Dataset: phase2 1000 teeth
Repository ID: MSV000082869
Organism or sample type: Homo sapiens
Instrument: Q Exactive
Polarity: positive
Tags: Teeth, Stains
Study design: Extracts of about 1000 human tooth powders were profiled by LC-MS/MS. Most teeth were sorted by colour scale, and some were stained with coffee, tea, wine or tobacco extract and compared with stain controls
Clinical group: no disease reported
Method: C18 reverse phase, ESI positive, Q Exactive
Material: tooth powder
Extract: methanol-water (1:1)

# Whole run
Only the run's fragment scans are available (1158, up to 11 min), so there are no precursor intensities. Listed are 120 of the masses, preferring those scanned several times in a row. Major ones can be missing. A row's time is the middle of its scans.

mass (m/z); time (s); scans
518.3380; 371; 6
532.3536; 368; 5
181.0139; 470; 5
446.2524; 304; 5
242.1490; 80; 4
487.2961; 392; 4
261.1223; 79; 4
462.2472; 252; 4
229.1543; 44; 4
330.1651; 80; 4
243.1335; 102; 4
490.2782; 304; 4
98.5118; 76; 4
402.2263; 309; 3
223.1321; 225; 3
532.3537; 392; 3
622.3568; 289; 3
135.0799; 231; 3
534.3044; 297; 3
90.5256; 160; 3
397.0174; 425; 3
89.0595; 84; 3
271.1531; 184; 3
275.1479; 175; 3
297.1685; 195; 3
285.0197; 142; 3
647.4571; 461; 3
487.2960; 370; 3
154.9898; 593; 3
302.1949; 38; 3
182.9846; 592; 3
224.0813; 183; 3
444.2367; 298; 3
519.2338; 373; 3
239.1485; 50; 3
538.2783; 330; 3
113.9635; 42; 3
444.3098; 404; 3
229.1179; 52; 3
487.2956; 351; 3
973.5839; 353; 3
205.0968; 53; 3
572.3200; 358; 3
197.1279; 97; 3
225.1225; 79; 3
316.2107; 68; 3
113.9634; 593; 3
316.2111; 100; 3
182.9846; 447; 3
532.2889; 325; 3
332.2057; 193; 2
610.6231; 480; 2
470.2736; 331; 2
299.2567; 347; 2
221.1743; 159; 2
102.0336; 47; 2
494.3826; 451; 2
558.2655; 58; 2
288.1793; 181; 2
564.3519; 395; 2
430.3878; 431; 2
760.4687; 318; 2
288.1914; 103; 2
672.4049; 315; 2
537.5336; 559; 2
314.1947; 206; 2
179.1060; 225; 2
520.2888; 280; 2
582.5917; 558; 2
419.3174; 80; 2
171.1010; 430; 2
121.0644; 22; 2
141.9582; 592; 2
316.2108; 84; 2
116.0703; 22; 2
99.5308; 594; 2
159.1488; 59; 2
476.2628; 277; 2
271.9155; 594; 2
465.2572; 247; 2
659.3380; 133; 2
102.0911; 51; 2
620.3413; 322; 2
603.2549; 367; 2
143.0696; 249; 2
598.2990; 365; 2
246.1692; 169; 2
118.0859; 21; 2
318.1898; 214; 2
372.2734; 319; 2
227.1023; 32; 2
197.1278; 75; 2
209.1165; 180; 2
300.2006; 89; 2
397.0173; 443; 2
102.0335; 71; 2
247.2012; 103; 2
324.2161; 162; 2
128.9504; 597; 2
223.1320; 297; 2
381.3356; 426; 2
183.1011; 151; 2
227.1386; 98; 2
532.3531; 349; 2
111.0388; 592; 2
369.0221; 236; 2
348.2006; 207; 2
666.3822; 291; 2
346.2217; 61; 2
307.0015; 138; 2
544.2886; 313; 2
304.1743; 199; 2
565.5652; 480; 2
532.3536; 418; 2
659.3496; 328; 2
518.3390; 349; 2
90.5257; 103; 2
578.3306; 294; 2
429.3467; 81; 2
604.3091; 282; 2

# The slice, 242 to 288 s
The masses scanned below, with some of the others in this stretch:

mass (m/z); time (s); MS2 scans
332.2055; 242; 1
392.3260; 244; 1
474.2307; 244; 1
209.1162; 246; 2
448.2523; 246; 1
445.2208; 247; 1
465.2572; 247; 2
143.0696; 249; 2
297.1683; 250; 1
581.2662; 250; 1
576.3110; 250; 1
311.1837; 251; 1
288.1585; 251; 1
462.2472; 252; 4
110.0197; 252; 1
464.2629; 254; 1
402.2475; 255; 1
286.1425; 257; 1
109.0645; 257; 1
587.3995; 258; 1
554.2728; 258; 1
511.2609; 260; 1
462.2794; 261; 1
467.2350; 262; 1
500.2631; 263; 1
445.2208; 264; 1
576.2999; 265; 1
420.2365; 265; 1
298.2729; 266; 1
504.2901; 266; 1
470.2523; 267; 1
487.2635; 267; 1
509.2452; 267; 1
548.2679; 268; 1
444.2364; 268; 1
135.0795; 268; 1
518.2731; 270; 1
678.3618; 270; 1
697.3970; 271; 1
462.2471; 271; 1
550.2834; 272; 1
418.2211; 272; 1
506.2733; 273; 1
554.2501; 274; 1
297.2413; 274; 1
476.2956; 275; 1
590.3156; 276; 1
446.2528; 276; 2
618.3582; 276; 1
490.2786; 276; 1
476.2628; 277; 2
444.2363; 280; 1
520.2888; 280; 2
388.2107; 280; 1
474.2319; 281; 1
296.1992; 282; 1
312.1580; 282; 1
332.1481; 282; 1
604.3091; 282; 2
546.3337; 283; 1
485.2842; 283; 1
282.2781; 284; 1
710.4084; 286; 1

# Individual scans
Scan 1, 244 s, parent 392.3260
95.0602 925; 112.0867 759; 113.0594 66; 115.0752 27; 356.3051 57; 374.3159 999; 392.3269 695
Ion C23H42N3O2+, likely [M+H]+ of C23H41N3O2; structure open. Likely class: Fatty Acyls.
Annotated peaks: 95.0602 C5H7N2+ | 112.0867 C5H10N3+ | 113.0594 C6H9O2+ | 356.3051 C23H38N3+ (2 H2O lost) | 374.3159 C23H40N3O+ (H2O lost) | 392.3269 precursor

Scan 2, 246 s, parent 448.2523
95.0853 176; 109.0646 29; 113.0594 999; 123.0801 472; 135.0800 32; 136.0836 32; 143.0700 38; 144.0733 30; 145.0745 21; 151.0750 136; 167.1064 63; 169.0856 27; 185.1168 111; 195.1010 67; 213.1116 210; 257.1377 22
Ion C21H38NO9+, likely [M+NH4]+ of C21H34O9; structure open. Likely class: Carboxylic acids and derivatives.
Annotated peaks: 95.0853 C7H11+ | 113.0594 C6H9O2+ | 123.0801 C8H11O+ | 151.0750 C9H11O2+ | 167.1064 C10H15O2+ | 185.1168 C10H17O3+ | 195.1010 C11H15O3+ | 213.1116 C11H17O4+

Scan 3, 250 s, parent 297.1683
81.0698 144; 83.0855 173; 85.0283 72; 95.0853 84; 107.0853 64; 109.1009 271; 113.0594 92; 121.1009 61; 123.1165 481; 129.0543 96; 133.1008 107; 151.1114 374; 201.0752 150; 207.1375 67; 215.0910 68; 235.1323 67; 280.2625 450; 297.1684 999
Tentative composition C16H25O5+.
Annotated peaks: 81.0698 C6H9+ | 83.0855 C6H11+ | 85.0283 C4H5O2+ | 95.0853 C7H11+ | 107.0853 C8H11+ (C8H14O5 lost) | 109.1009 C8H13+ (C8H12O5 lost) | 113.0594 C6H9O2+ (C10H16O3 lost) | 121.1009 C9H13+ (C7H12O5 lost) | 123.1165 C9H15+ (C7H10O5 lost) | 129.0543 C6H9O3+ (C10H16O2 lost) | 133.1008 C10H13+ (C6H12O5 lost) | 151.1114 C10H15O+ (C6H10O4 lost) | 201.0752 C9H13O5+ (C7H12 lost) | 207.1375 C13H19O2+ (C3H6O3 lost) | 215.0910 C10H15O5+ (C6H10 lost) | 235.1323 C14H19O3+ (C2H6O2 lost) | 297.1684 precursor

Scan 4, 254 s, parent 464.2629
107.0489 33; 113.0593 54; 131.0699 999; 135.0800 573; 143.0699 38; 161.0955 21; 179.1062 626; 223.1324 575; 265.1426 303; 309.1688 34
Ion C25H38NO7+, likely [M+NH4]+ of C25H34O7; structure open. Likely class: Benzene and substituted derivatives.
Annotated peaks: 113.0593 C6H9O2+ | 131.0699 C6H11O3+ | 135.0800 C9H11O+ | 179.1062 C11H15O2+ | 223.1324 C13H19O3+ | 265.1426 C15H21O4+ (C10H17NO3 lost)

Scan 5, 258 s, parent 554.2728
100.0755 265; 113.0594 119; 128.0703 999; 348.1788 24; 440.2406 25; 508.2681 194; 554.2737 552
Best formula C31H39NO8 as [M+H]+; not identified further.
Annotated peaks: 100.0755 C5H10NO+ | 113.0594 C6H9O2+ | 128.0703 C6H10NO2+ | 508.2681 C30H38NO6+ (CH2O2 lost) | 554.2737 precursor

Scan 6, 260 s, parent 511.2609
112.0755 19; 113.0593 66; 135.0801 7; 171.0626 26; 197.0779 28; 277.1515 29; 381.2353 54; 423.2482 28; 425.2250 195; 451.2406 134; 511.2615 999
Losses from the precursor: C2H4O2 to 451.2406. By mass alone: 113.0593 C6H9O2+, 112.0755 C6H10NO+.

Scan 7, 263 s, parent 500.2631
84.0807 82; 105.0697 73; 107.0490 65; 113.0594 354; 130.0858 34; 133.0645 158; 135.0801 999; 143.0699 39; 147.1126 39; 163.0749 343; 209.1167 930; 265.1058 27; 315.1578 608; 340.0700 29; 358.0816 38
Tentative composition C28H38NO7+.
Annotated peaks: 84.0807 C5H10N+ | 105.0697 C8H9+ | 107.0490 C7H7O+ | 113.0594 C6H9O2+ | 133.0645 C9H9O+ | 135.0801 C9H11O+ | 163.0749 C10H11O2+ | 209.1167 C12H17O3+ | 315.1578 C19H23O4+ (C9H15NO3 lost)
Possible structures for C28H34O7 [M+NH4]+ (probability): CC(C)(c1ccc(O)cc1)c1ccc(OCC(O)COCOCC(O)COc2ccccc2)cc1 0.13 | other 0.87

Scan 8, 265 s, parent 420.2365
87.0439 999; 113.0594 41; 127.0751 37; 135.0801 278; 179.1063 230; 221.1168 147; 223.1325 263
Ion C23H34NO6+, likely [M+NH4]+ of C23H30O6; structure open. Likely class: Benzene and substituted derivatives.
Annotated peaks: 87.0439 C4H7O2+ | 113.0594 C6H9O2+ | 135.0801 C9H11O+ | 179.1063 C11H15O2+ | 221.1168 C13H17O3+ (C10H17NO3 lost) | 223.1325 C13H19O3+ (C10H15NO3 lost)
Possible structures for C23H30O6 [M+NH4]+ (probability): CC(=O)OCCOc1ccc(C(C)(C)c2ccc(OCCOCCO)cc2)cc1 (in silico) 0.13 | other 0.87

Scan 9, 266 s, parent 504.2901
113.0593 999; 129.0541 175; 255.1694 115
Ion C23H42N3O9+, likely [M+NH4]+ of C23H38N2O9; structure open. Likely class: Carboxylic acids and derivatives.
Annotated peaks: 113.0593 C6H9O2+ | 129.0541 C6H9O3+ | 255.1694 C13H23N2O3+

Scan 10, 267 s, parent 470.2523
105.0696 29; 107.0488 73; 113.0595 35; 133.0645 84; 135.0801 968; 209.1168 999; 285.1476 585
Likely CC(C)(c1ccc(OCC(O)CO)cc1)c1ccc(OCC(O)COc2ccccc2)cc1 (C27H32O6, [M+NH4]+). Likely class: Benzene and substituted derivatives.
Annotated peaks: 107.0488 C7H7O+ | 133.0645 C9H9O+ | 135.0801 C9H11O+ | 209.1168 C12H17O3+ | 285.1476 C18H21O3+ (C9H15NO3 lost)
Possible structures for C27H32O6 [M+NH4]+ (probability): CC(C)(c1ccc(OCC(O)CO)cc1)c1ccc(OCC(O)COc2ccccc2)cc1 0.78 | other 0.22

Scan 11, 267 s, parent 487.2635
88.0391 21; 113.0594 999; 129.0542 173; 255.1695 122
Elutes with scan 9, and the two masses fit one molecule, C23H38N2O9, as [M+NH4]+ there and [M+H]+ here. So this ion is probably C23H39N2O9+.
Annotated peaks: 113.0594 C6H9O2+ | 129.0542 C6H9O3+ | 255.1695 C13H23N2O3+

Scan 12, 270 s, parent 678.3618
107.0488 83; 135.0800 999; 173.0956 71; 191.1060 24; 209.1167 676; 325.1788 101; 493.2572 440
[M+NH4]+ of C39H48O9; best candidate, uncertain: CC(C)(c1ccc(OCC(O)CO)cc1)c1ccc(OCC(O)COc2ccc(C(C)(C)c3ccc(OCC(O)CO)cc3)cc2)cc1. Likely class: Benzene and substituted derivatives.
Annotated peaks: 107.0488 C7H7O+ | 135.0800 C9H11O+ | 173.0956 C12H13O+ | 209.1167 C12H17O3+ | 325.1788 C21H25O3+ | 493.2572 C30H37O6+ (C9H15NO3 lost)
Possible structures for C39H48O9 [M+NH4]+ (probability): CC(C)(c1ccc(OCC(O)CO)cc1)c1ccc(OCC(O)COc2ccc(C(C)(C)c3ccc(OCC(O)CO)cc3)cc2)cc1 0.56 | COC(O)COc1ccc(C(C)(C)c2ccc(OCC(O)COc3ccc(C(C)(C)c4ccc(OCC(O)OC)cc4)cc3)cc2)cc1 0.09 | other 0.35

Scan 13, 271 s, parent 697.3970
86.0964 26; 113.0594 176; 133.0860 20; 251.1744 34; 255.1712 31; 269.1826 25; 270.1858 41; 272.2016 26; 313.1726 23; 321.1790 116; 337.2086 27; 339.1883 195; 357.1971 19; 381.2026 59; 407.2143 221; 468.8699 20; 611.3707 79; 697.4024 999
By mass alone: 133.0860 C6H13O3+, 113.0594 C6H9O2+, 86.0964 C5H12N+.

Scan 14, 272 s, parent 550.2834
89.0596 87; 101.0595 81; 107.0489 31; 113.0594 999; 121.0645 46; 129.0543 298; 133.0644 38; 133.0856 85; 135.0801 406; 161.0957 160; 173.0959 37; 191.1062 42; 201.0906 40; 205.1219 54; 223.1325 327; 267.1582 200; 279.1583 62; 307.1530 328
By mass alone: 135.0801 C9H11O+, 133.0856 C6H13O3+, 129.0543 C6H9O3+, 113.0594 C6H9O2+, 101.0595 C5H9O2+, 89.0596 C4H9O2+.

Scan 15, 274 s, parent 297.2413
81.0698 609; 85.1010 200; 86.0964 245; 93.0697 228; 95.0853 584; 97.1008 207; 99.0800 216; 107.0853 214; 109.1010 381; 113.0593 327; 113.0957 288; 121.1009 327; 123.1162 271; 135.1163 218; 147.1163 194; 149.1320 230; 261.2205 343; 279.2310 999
Losses from the precursor: H2O to 279.2310, 2 H2O to 261.2205. By mass alone: 149.1320 C11H17+, 135.1163 C10H15+, 123.1162 C9H15+, 121.1009 C9H13+, 113.0957 C7H13O+, 113.0593 C6H9O2+, 109.1010 C8H13+, 107.0853 C8H11+, 97.1008 C7H13+, 95.0853 C7H11+, 93.0697 C7H9+, 86.0964 C5H12N+, 85.1010 C6H13+, 81.0698 C6H9+.

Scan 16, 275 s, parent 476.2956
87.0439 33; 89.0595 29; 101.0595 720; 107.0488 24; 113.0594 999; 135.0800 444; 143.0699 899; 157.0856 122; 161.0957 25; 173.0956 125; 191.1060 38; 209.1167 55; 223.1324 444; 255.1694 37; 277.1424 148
Ion C22H42N3O8+, likely [M+NH4]+ of C22H38N2O8; structure open. Likely class: Carboxylic acids and derivatives. This ion alone may not settle the call.
Annotated peaks: 101.0595 C5H9O2+ | 113.0594 C6H9O2+ | 135.0800 C9H11O+ | 143.0699 C7H11O3+ | 157.0856 C8H13O3+ | 173.0956 C12H13O+ | 209.1167 C12H17O3+ | 223.1324 C13H19O3+

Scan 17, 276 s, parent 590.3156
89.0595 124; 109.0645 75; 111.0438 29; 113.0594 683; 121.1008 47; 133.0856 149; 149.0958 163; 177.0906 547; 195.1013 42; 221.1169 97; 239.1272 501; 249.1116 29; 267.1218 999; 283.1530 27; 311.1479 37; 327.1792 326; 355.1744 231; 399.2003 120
Ion C28H48NO12+, likely [M+NH4]+ of C28H44O12; structure open.
Annotated peaks: 89.0595 C4H9O2+ | 109.0645 C7H9O+ | 113.0594 C6H9O2+ | 121.1008 C9H13+ | 133.0856 C6H13O3+ | 149.0958 C10H13O+ | 177.0906 C11H13O2+ | 195.1013 C11H15O3+ | 221.1169 C13H17O3+ | 239.1272 C13H19O4+ | 267.1218 C14H19O5+ | 327.1792 C17H27O6+ | 355.1744 C18H27O7+ | 399.2003 C20H31O8+ (C8H17NO4 lost)

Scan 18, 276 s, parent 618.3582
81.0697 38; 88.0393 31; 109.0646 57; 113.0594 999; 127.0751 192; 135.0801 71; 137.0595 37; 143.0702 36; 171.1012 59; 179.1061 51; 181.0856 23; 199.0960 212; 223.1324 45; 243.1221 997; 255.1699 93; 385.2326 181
By mass alone: 171.1012 C9H15O3+, 135.0801 C9H11O+, 127.0751 C7H11O2+, 113.0594 C6H9O2+, 109.0646 C7H9O+.

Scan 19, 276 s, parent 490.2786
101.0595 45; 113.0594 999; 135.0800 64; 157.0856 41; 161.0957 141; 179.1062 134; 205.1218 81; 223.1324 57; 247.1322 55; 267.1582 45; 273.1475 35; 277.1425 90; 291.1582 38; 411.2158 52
Ion C27H40NO7+, likely [M+NH4]+ of C27H36O7; structure open. Likely class: Benzene and substituted derivatives.
Annotated peaks: 101.0595 C5H9O2+ | 113.0594 C6H9O2+ | 135.0800 C9H11O+ | 157.0856 C8H13O3+ | 161.0957 C11H13O+ | 179.1062 C11H15O2+ | 205.1218 C13H17O2+ | 223.1324 C13H19O3+ | 247.1322 C15H19O3+ | 267.1582 C15H23O4+ | 277.1425 C16H21O4+ | 411.2158 C25H31O5+

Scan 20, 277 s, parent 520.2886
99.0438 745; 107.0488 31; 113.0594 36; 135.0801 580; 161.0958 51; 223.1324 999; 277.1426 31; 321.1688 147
Ion C28H42NO8+, likely [M+NH4]+ of C28H38O8; structure open. Likely class: Benzene and substituted derivatives. A better scan would help confirm this.
Annotated peaks: 99.0438 C5H7O2+ | 135.0801 C9H11O+ | 161.0958 C11H13O+ | 223.1324 C13H19O3+ | 321.1688 C18H25O5+ (C10H17NO3 lost)
Possible structures for C28H38O8 [M+NH4]+ (probability): C=CC(=O)OCCOCCOc1ccc(C(C)(C)c2ccc(OCCOCCOCCO)cc2)cc1 (in silico) 0.15 | other 0.85

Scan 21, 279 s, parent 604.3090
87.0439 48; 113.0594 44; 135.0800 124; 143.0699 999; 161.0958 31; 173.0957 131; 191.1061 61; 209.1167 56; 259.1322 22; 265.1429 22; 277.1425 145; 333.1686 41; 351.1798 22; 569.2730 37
Ion C32H46NO10+, likely [M+NH4]+ of C32H42O10; structure open.
Annotated peaks: 87.0439 C4H7O2+ | 113.0594 C6H9O2+ | 135.0800 C9H11O+ | 143.0699 C7H11O3+ | 173.0957 C12H13O+ | 191.1061 C12H15O2+ | 209.1167 C12H17O3+ | 277.1425 C16H21O4+ | 333.1686 C19H25O5+
Possible structures for C32H42O10 [M+NH4]+ (probability): C=C(C)C(=O)OCC(O)COCC(O)COc1ccc(C(C)(C)c2ccc(OCC(O)COC(=O)C(=C)C)cc2)cc1 (in silico) 0.16 | other 0.84

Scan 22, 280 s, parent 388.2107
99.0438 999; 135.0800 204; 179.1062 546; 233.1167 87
Composition C22H30NO5+; not identified further. Likely class: Benzene and substituted derivatives.
Annotated peaks: 99.0438 C5H7O2+ | 135.0800 C9H11O+ | 179.1062 C11H15O2+ | 233.1167 C14H17O3+ (C8H13NO2 lost)

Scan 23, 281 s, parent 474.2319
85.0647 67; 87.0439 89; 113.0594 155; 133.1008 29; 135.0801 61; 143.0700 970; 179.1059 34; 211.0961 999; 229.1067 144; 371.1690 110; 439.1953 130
Ion C22H36NO10+, likely [M+NH4]+ of C22H32O10; structure open. Likely class: Carboxylic acids and derivatives.
Annotated peaks: 85.0647 C5H9O+ | 87.0439 C4H7O2+ | 113.0594 C6H9O2+ | 135.0801 C9H11O+ | 143.0700 C7H11O3+ | 211.0961 C11H15O4+ | 229.1067 C11H17O5+ | 371.1690 C18H27O8+ (C4H9NO2 lost) | 439.1953 C22H31O9+ (H2O + NH3 lost)
Possible structures for C22H32O10 [M+NH4]+ (probability): C=C(C)C(=O)OCC(O)COC(=O)C1CCCCC1C(=O)OCC(O)COC(=O)C(=C)C 0.17 | C=C(C)C(=O)OCC(O)COC(=O)C1CCC(C(=O)OCC(O)COC(=O)C(=C)C)CC1 0.12 | C=C(C)C(=O)OCC(O)COC(=O)C(=C)CC(C)(C)C(=O)OCC(O)COC(=O)C(=C)C 0.09 | other 0.62

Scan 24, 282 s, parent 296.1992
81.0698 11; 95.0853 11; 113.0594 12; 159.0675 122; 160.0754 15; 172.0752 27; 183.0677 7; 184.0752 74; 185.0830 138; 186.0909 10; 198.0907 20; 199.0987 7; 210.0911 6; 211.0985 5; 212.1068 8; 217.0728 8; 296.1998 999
Formula candidates: C20H26NO+ 0.86. Top candidate: [M+H]+ of C20H25NO. Under C20H26NO+: fragments: 212.1068 C14H14NO+, 210.0911 C14H12NO+, 198.0907 C13H12NO+, 186.0909 C12H12NO+, 184.0752 C12H10NO+, 172.0752 C11H10NO+, 160.0754 C10H10NO+, 95.0853 C7H11+, 81.0698 C6H9+.

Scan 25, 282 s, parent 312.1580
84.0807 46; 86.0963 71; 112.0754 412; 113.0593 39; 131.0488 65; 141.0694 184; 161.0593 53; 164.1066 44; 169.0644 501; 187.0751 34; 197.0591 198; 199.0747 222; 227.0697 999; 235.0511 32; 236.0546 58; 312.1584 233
Likely Piperettine, O=C(C=CC=CC=Cc1ccc2c(c1)OCO2)N1CCCCC1 (C19H21NO3, [M+H]+). Likely class: Benzodioxoles.
Annotated peaks: 84.0807 C5H10N+ tetrahydropyridinium (piperidine type) | 86.0963 C5H12N+ | 112.0754 C6H10NO+ | 131.0488 C9H7O+ (C10H15NO2 lost) | 141.0694 C11H9+ (C8H13NO3 lost) | 161.0593 C10H9O2+ (C9H13NO lost) | 164.1066 C10H14NO+ (C9H8O2 lost) | 169.0644 C12H9O+ (C7H13NO2 lost) | 197.0591 C13H9O2+ (C6H13NO lost) | 199.0747 C13H11O2+ (C6H11NO lost) | 227.0697 C14H11O3+ (C5H11N lost) | 312.1584 precursor
Possible structures for C19H21NO3 [M+H]+ (probability): Piperettine, O=C(C=CC=CC=Cc1ccc2c(c1)OCO2)N1CCCCC1 0.71 | other 0.29

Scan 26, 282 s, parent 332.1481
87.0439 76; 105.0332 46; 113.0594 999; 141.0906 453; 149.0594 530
[M+NH4]+ of C18H18O5; best candidate, uncertain: Diethylene glycol dibenzoate, O=C(OCCOCCOC(=O)c1ccccc1)c1ccccc1.
Annotated peaks: 87.0439 C4H7O2+ | 105.0332 C7H5O+ | 113.0594 C6H9O2+ | 141.0906 C8H13O2+ (C10H9NO3 lost) | 149.0594 C9H9O2+ (C9H13NO3 lost)
Possible structures for C18H18O5 [M+NH4]+ (probability): Diethylene glycol dibenzoate, O=C(OCCOCCOC(=O)c1ccccc1)c1ccccc1 0.69 | other 0.31

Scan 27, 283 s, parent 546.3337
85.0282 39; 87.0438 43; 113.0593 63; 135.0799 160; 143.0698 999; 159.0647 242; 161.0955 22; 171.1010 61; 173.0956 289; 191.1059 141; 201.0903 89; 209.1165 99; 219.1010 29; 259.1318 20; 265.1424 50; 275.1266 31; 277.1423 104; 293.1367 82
Tentative composition C26H48N3O9+. This ion alone may not settle the call.
Annotated peaks: 87.0438 C4H7O2+ | 113.0593 C6H9O2+ | 135.0799 C9H11O+ | 143.0698 C7H11O3+ | 159.0647 C7H11O4+ | 171.1010 C9H15O3+ | 173.0956 C12H13O+ | 191.1059 C12H15O2+ | 201.0903 C13H13O2+ | 209.1165 C12H17O3+ | 265.1424 C15H21O4+ | 277.1423 C16H21O4+ | 293.1367 C16H21O5+

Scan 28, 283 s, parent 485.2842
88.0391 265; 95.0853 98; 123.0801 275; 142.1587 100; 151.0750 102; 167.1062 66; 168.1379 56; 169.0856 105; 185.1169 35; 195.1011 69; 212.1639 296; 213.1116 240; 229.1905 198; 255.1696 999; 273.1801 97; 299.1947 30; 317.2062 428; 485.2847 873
Tentative composition C24H41N2O8+.
Annotated peaks: 88.0391 C3H6NO2+ | 95.0853 C7H11+ | 123.0801 C8H11O+ | 142.1587 C9H20N+ | 151.0750 C9H11O2+ | 167.1062 C10H15O2+ | 168.1379 C10H18NO+ | 169.0856 C9H13O3+ | 195.1011 C11H15O3+ | 212.1639 C12H22NO2+ | 213.1116 C11H17O4+ | 229.1905 C12H25N2O2+ | 255.1696 C13H23N2O3+ | 273.1801 C13H25N2O4+ | 317.2062 C15H29N2O5+ (C9H12O3 lost) | 485.2847 precursor

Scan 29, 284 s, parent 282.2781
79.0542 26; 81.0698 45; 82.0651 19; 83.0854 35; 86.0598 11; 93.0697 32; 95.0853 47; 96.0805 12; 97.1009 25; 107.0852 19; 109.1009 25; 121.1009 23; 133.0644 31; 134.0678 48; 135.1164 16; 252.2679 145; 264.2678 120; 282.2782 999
Composition C18H36NO+; not identified further.
Annotated peaks: 79.0542 C6H7+ | 81.0698 C6H9+ | 82.0651 C5H8N+ | 83.0854 C6H11+ (C12H25NO lost) | 86.0598 C4H8NO+ (C14H28 lost) | 93.0697 C7H9+ | 95.0853 C7H11+ (C11H25NO lost) | 96.0805 C6H10N+ (C12H26O lost) | 97.1009 C7H13+ (C11H23NO lost) | 107.0852 C8H11+ | 109.1009 C8H13+ (C10H23NO lost) | 121.1009 C9H13+ | 135.1164 C10H15+ | 252.2679 C17H34N+ (CH2O lost) | 264.2678 C18H34N+ (H2O lost) | 282.2782 precursor

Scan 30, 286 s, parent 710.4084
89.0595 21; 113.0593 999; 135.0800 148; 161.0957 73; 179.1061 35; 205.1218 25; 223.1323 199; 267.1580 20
Ion C37H60NO12+, likely [M+NH4]+ of C37H56O12; structure open. Likely class: Benzene and substituted derivatives.
Annotated peaks: 113.0593 C6H9O2+ | 135.0800 C9H11O+ | 161.0957 C11H13O+ | 223.1323 C13H19O3+
Possible structures for C37H56O12 [M+NH4]+ (probability): C=C(C)C(=O)OCCOCCOCCOCCOCCOCCOCCOc1ccc(C(C)(C)c2ccc(OCCOCCO)cc2)cc1 (in silico) 0.13 | C=C(C)C(=O)OCCOCCOCCOCCOCCOCCOc1ccc(C(C)(C)c2ccc(OCCOCCOCCO)cc2)cc1 (in silico) 0.04 | other 0.83

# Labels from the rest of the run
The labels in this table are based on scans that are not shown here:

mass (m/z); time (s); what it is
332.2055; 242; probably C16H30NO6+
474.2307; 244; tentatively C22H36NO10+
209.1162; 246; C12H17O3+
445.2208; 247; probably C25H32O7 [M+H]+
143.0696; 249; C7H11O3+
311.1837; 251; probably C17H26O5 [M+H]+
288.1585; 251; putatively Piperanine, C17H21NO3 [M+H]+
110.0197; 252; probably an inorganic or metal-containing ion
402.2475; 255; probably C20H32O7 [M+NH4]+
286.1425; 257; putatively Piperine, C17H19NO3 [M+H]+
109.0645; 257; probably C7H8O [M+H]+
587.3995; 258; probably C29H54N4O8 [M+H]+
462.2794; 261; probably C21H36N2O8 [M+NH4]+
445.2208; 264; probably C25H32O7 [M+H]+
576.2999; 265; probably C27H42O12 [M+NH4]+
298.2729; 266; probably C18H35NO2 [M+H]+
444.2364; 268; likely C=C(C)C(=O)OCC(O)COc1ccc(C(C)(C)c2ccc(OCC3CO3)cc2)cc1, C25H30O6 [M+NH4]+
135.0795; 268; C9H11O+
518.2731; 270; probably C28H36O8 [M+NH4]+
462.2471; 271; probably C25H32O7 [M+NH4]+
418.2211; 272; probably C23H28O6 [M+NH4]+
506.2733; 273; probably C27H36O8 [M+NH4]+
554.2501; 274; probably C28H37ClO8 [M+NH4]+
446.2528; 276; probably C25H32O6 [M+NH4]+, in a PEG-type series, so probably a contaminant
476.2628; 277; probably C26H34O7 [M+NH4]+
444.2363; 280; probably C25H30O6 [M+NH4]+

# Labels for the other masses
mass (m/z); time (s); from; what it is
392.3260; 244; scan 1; probably C23H41N3O2 [M+H]+
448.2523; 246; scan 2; probably C21H34O9 [M+NH4]+
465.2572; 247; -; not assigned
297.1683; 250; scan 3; tentatively C16H25O5+
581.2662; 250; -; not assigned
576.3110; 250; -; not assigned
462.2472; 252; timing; probably [M+NH4]+ of the molecule that gives 445.2208 (C25H32O7)
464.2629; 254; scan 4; probably C25H34O7 [M+NH4]+
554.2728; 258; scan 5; probably C31H39NO8 [M+H]+
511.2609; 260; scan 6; not assigned
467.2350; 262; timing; probably [M+Na]+ of the molecule that gives 462.2794 (C21H36N2O8)
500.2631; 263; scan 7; tentatively C28H38NO7+
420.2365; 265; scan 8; probably C23H30O6 [M+NH4]+
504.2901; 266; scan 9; probably C23H38N2O9 [M+NH4]+
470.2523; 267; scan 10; likely CC(C)(c1ccc(OCC(O)CO)cc1)c1ccc(OCC(O)COc2ccccc2)cc1, C27H32O6 [M+NH4]+
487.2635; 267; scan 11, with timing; probably [M+H]+ of the molecule that gives 504.2901 (C23H38N2O9)
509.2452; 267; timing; probably [M+Na]+ of the molecule that gives 504.2901 (C23H38N2O9)
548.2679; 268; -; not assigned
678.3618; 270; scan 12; tentatively CC(C)(c1ccc(OCC(O)CO)cc1)c1ccc(OCC(O)COc2ccc(C(C)(C)c3ccc(OCC(O)CO)cc3)cc2)cc1, C39H48O9 [M+NH4]+, usually a lab contaminant
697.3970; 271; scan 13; not assigned
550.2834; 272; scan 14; not assigned
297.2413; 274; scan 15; not assigned
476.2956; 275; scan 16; probably C22H38N2O8 [M+NH4]+
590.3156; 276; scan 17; probably C28H44O12 [M+NH4]+
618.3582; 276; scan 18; not assigned
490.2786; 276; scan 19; probably C27H36O7 [M+NH4]+, in a PEG-type series, so probably a contaminant
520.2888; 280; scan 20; probably C28H38O8 [M+NH4]+
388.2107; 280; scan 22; C22H30NO5+
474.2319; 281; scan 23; probably C22H32O10 [M+NH4]+
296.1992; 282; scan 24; not assigned
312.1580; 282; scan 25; likely Piperettine, C19H21NO3 [M+H]+
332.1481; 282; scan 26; tentatively Diethylene glycol dibenzoate, C18H18O5 [M+NH4]+, usually a lab contaminant
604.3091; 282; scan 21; probably C32H42O10 [M+NH4]+
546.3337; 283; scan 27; tentatively C26H48N3O9+
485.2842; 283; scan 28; tentatively C24H41N2O8+
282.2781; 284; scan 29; C18H36NO+
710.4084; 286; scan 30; probably C37H56O12 [M+NH4]+, in a PEG-type series, so probably a contaminant

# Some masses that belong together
- At 247 s, 2 masses probably come from one molecule, C25H32O7: 445.2208 [M+H]+ and 462.2472 [M+NH4]+.
- At 261 s, 2 masses probably come from one molecule, C21H36N2O8: 462.2794 [M+NH4]+ and 467.2350 [M+Na]+.
- At 266 s, 3 masses probably come from one molecule, C23H38N2O9: 504.2901 [M+NH4]+, 487.2635 [M+H]+ and 509.2452 [M+Na]+.